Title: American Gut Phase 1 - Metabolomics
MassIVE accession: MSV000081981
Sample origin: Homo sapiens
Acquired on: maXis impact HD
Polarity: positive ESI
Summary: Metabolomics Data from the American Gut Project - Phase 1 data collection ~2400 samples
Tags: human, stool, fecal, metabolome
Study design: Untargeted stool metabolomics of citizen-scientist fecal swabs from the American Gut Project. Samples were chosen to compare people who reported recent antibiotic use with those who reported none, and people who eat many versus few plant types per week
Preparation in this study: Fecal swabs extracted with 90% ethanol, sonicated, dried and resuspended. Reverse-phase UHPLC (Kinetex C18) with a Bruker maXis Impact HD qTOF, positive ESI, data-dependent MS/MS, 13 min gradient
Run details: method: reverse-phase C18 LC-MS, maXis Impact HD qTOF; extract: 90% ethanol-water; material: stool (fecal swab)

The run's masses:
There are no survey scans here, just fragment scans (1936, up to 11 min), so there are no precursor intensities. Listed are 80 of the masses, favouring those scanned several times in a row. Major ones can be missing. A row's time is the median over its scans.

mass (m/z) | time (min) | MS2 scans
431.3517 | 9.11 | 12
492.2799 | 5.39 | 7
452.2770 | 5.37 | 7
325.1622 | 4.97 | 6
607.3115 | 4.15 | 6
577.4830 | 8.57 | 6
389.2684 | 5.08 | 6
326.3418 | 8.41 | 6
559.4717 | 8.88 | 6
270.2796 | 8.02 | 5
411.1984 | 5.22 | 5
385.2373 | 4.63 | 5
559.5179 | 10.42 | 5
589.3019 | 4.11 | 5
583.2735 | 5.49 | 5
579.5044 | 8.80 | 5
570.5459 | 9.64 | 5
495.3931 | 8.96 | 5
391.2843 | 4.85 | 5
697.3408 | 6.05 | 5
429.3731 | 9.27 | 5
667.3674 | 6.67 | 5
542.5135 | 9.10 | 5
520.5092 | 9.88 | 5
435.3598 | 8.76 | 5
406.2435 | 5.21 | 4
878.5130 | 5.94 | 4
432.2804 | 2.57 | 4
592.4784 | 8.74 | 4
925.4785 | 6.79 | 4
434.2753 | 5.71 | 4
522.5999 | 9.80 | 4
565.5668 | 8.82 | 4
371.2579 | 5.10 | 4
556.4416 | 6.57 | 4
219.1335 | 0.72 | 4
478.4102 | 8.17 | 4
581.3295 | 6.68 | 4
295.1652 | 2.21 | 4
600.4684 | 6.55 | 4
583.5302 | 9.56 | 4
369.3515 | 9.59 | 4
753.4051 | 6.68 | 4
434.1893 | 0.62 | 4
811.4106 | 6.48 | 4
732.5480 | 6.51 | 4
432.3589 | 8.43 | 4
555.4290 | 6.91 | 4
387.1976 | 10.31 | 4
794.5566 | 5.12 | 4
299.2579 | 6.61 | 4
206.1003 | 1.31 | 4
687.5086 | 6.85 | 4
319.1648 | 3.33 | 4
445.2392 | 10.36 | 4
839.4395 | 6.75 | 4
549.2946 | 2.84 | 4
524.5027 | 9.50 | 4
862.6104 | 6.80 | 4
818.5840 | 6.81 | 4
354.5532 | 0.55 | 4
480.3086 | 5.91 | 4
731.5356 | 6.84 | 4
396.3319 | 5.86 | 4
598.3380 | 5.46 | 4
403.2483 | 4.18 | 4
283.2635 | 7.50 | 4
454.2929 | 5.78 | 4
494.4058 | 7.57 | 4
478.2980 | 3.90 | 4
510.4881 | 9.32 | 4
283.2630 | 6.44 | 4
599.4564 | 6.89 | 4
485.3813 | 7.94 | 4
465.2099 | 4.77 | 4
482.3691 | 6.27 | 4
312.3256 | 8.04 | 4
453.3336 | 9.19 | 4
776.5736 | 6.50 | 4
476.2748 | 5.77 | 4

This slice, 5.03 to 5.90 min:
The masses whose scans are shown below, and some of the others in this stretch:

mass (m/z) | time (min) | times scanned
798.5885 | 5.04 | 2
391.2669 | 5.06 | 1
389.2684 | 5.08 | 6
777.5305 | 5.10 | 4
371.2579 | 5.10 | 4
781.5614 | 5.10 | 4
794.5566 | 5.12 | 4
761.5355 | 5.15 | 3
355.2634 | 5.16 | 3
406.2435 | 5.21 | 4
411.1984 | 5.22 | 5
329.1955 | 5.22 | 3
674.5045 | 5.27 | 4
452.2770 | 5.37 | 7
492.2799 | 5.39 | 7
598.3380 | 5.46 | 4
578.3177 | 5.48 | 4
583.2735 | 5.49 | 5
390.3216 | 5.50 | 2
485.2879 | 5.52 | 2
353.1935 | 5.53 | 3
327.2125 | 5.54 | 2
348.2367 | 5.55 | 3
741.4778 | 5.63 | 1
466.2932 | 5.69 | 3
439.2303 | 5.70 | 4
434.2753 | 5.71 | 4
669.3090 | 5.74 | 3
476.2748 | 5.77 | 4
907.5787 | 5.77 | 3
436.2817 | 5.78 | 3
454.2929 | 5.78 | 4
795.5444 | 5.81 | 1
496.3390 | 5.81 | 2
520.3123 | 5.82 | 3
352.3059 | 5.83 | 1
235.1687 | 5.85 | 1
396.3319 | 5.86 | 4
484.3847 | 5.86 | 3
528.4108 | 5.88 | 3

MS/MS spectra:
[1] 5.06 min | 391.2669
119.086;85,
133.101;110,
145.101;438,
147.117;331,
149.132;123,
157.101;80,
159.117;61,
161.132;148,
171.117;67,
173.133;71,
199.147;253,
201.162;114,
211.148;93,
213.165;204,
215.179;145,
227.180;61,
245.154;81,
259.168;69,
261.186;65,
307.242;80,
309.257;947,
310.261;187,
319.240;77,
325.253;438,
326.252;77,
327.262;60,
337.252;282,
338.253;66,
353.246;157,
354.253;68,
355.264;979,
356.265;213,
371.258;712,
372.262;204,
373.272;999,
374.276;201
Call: Fragments with one fitting formula: 171.117 C13H15+, 161.132 C12H17+, 159.117 C12H15+, 157.101 C12H13+, 149.132 C11H17+, 147.117 C11H15+, 145.101 C11H13+, 119.086 C9H11+. No formula scored well. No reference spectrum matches.

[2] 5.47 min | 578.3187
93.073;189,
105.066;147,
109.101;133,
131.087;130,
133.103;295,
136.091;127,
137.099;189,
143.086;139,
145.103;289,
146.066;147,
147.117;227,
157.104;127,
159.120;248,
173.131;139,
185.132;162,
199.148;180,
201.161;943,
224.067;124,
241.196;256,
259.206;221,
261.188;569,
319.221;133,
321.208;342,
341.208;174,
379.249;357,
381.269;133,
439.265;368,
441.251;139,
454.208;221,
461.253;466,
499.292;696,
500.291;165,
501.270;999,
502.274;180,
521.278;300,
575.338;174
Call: Ion formula probably C27H48NO12+. This scan alone may not settle the call.

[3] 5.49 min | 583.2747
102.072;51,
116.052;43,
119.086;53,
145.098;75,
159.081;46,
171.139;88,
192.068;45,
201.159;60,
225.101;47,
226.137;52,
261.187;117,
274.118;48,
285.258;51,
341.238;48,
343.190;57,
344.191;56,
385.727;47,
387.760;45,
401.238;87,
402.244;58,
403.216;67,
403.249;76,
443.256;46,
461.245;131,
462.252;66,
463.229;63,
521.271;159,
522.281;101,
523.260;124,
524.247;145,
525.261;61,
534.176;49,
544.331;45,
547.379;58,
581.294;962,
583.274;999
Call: Ion formula probably C27H44NaO12+. This scan alone may not settle the call.

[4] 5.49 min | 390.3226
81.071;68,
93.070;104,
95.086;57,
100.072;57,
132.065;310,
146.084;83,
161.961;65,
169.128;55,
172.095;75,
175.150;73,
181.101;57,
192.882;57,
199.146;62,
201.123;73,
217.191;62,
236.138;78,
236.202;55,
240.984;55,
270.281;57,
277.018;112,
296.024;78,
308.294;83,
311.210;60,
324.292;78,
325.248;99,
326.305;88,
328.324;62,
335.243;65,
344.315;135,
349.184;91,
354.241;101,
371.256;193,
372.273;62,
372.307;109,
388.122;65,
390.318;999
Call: Precursor loses CH2O2 + H2O to 326.305. Fragments with one fitting formula: 132.065 C5H10NO3+, 95.086 C7H11+, 93.070 C7H9+. No formula scored well. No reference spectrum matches.

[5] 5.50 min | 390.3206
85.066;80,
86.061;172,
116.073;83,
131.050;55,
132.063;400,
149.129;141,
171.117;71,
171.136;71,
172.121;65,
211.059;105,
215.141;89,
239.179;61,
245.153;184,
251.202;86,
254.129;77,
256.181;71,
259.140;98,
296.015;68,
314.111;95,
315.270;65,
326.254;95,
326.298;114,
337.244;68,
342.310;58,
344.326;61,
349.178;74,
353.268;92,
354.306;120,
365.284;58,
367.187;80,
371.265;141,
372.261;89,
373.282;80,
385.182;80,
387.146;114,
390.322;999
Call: Fragments with one fitting formula: 171.117 C13H15+, 85.066 C5H9O+. No formula scored well. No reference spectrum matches.

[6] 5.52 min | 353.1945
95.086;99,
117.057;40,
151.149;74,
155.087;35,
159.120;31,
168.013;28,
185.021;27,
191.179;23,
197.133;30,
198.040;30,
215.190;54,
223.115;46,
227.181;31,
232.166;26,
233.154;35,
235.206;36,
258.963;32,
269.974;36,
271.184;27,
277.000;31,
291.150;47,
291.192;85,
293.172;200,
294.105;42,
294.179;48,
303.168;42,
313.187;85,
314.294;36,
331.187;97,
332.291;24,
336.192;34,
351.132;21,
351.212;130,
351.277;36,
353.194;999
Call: Ion formula probably C17H30NaO6+. This scan alone may not settle the call.

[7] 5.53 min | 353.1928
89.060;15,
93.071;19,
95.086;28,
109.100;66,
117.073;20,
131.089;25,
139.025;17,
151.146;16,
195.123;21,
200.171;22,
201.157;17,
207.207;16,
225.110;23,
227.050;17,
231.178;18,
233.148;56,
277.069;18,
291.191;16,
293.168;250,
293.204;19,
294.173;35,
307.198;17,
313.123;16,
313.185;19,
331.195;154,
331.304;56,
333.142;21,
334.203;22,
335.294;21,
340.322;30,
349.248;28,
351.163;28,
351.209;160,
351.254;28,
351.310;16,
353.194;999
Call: Ion formula probably C17H30NaO6+.

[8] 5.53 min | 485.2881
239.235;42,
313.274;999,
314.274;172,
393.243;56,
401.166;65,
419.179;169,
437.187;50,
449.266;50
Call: Likely the lipid LPG 16:0 (C22H45O9P, [M+H]+). Confidence 0.88.
Fragment ions:
- m/z 449.266 C22H42O7P+ (2 H2O lost)
- m/z 313.274 C19H37O3+

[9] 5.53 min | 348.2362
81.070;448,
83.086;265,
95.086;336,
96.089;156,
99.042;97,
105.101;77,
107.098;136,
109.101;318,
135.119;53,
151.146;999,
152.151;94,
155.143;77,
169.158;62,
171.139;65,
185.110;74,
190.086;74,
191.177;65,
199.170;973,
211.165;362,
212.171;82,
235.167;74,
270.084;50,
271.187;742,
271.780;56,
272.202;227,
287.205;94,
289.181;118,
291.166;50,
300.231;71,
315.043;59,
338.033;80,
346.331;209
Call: Ion formula probably C17H34NO6+. This scan alone may not settle the call. Some main peaks are unassigned, so the spectrum may be mixed.

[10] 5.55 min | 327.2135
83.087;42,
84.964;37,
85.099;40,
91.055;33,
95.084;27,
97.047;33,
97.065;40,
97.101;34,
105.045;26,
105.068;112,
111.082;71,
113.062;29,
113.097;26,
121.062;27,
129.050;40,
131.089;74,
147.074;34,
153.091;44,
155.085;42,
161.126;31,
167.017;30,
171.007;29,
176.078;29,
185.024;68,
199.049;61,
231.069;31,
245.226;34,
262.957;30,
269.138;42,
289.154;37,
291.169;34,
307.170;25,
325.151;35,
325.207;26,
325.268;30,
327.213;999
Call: Composition C16H32NaO5+; not identified further. This ion alone may not settle the call.

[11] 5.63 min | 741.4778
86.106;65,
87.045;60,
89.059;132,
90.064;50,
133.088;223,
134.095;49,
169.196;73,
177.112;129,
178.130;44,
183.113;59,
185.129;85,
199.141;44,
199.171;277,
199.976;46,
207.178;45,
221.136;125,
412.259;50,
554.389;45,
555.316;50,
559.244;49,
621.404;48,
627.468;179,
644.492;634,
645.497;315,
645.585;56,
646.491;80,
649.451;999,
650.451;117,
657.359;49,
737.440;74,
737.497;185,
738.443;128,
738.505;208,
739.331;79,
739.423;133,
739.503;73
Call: Fragments with one fitting formula: 169.196 C12H25+, 89.059 C4H9O2+. No formula scored well. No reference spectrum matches.

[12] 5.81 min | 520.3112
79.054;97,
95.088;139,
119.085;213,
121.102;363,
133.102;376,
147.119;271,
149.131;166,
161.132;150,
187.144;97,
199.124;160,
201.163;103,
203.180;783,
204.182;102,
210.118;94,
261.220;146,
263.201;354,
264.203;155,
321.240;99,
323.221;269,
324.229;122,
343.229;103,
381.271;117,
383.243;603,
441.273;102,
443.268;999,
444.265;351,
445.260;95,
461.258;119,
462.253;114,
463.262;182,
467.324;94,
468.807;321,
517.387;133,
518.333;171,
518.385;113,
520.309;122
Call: Composition C25H46NO10+; not identified further. This scan alone may not settle the call.

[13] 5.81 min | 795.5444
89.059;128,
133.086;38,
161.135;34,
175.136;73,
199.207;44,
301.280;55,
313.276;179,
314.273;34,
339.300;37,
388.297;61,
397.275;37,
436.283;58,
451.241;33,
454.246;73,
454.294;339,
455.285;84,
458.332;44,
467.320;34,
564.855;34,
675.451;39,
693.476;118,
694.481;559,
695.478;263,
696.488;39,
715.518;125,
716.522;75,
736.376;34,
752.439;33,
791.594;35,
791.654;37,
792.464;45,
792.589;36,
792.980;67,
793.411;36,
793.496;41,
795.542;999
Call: Ion formula probably C39H80NaO14+. This ion alone may not settle the call.

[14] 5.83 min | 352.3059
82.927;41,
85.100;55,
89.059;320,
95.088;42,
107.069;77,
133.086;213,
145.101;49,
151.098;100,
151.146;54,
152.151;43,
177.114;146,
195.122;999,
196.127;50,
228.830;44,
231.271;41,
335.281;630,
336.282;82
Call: Ion formula probably C18H42NO5+. This ion alone may not settle the call. Confidence 0.84.
Fragment ions:
- m/z 195.122 C8H19O5+
- m/z 145.101 C11H13+

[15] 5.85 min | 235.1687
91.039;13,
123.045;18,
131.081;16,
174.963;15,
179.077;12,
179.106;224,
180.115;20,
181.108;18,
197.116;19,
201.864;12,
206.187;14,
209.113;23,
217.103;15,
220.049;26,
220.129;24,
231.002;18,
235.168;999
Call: [M+H]+ of C15H22O2, probably 3,5-Ditert-butyl-4-hydroxybenzaldehyde, CC(C)(C)c1cc(C=O)cc(C(C)(C)C)c1O. This scan alone may not settle the call. Confidence 0.74.
Possible structures for C15H22O2 [M+H]+ (probability):
- 3,5-Ditert-butyl-4-hydroxybenzaldehyde, CC(C)(C)c1cc(C=O)cc(C(C)(C)C)c1O (0.74)
- 3,5-Di-tert-butylsalicylaldehyde, CC(C)(C)c1cc(C=O)c(O)c(C(C)(C)C)c1 (0.11)
- something else (0.15)
Fragment ions:
- m/z 235.168 C15H23O2+ (precursor)
- m/z 179.106 C11H15O2+ (C4H8 lost)

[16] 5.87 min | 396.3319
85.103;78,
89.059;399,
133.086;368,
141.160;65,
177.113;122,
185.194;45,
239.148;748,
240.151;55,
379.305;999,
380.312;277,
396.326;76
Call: [M+NH4]+ of C20H42O6; a weak lead is 2-[2-[2-[2-(2-decoxyethoxy)ethoxy]ethoxy]ethoxy]ethanol, CCCCCCCCCCOCCOCCOCCOCCOCCO or something close to it. Confidence 0.53.
Fragment ions:
- m/z 379.305 C20H43O6+ (NH3 lost)
- m/z 239.148 C10H23O6+
- m/z 89.059 C4H9O2+

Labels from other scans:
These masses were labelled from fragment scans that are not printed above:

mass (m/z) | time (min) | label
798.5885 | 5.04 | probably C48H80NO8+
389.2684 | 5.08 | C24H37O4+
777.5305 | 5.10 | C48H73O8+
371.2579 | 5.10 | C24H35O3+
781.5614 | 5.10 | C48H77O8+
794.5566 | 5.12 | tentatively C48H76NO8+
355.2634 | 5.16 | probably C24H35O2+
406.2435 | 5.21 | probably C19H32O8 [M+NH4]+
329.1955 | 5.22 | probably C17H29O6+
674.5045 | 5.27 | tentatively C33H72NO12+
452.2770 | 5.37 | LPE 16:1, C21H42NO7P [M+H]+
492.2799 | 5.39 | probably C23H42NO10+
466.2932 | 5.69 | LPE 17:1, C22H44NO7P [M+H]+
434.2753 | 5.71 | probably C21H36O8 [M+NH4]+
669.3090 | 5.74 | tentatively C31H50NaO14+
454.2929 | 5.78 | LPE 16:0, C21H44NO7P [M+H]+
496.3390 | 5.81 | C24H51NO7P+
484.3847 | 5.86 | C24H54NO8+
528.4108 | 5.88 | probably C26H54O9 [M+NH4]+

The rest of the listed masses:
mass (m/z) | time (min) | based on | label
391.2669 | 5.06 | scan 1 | unassigned
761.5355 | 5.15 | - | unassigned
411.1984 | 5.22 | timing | probably [M+Na]+ of the molecule that gives 406.2435 (C19H32O8)
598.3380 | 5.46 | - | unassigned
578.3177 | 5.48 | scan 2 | tentatively C27H48NO12+
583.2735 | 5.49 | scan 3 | tentatively C27H44NaO12+
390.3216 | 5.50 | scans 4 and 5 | unassigned
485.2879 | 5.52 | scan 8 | likely LPG 16:0, C22H45O9P [M+H]+
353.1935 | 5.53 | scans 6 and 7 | tentatively C17H30NaO6+
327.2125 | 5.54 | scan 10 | probably C16H32NaO5+
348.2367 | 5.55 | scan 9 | tentatively C17H34NO6+ (the spectrum may be mixed)
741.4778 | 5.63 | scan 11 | unassigned
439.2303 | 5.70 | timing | probably [M+Na]+ of the molecule that gives 434.2753 (C21H36O8)
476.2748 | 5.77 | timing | probably [M+Na]+ of the molecule that gives 454.2929 (LPE 16:0)
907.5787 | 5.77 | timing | probably [2M+H]+ of the molecule that gives 454.2929 (LPE 16:0)
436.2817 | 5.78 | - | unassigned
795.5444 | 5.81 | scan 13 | tentatively C39H80NaO14+
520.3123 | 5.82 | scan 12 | probably C25H46NO10+
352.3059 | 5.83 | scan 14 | tentatively C18H42NO5+
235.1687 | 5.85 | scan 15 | likely 3,5-Ditert-butyl-4-hydroxybenzaldehyde, C15H22O2 [M+H]+, usually a lab contaminant
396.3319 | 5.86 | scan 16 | tentatively 2-[2-[2-[2-(2-decoxyethoxy)ethoxy]ethoxy]ethoxy]ethanol or an isomer, C20H42O6 [M+NH4]+, usually a lab contaminant

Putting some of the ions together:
- At 5.21 min, 2 masses probably come from one molecule, C19H32O8: 406.2435 [M+NH4]+ and 411.1984 [M+Na]+.
- At 5.71 min, 2 masses probably come from one molecule, C21H36O8: 434.2753 [M+NH4]+ and 439.2303 [M+Na]+.
- At 5.78 min, 3 masses probably come from one molecule, LPE 16:0 (C21H44NO7P): 454.2929 [M+H]+, 476.2748 [M+Na]+ and 907.5787 [2M+H]+.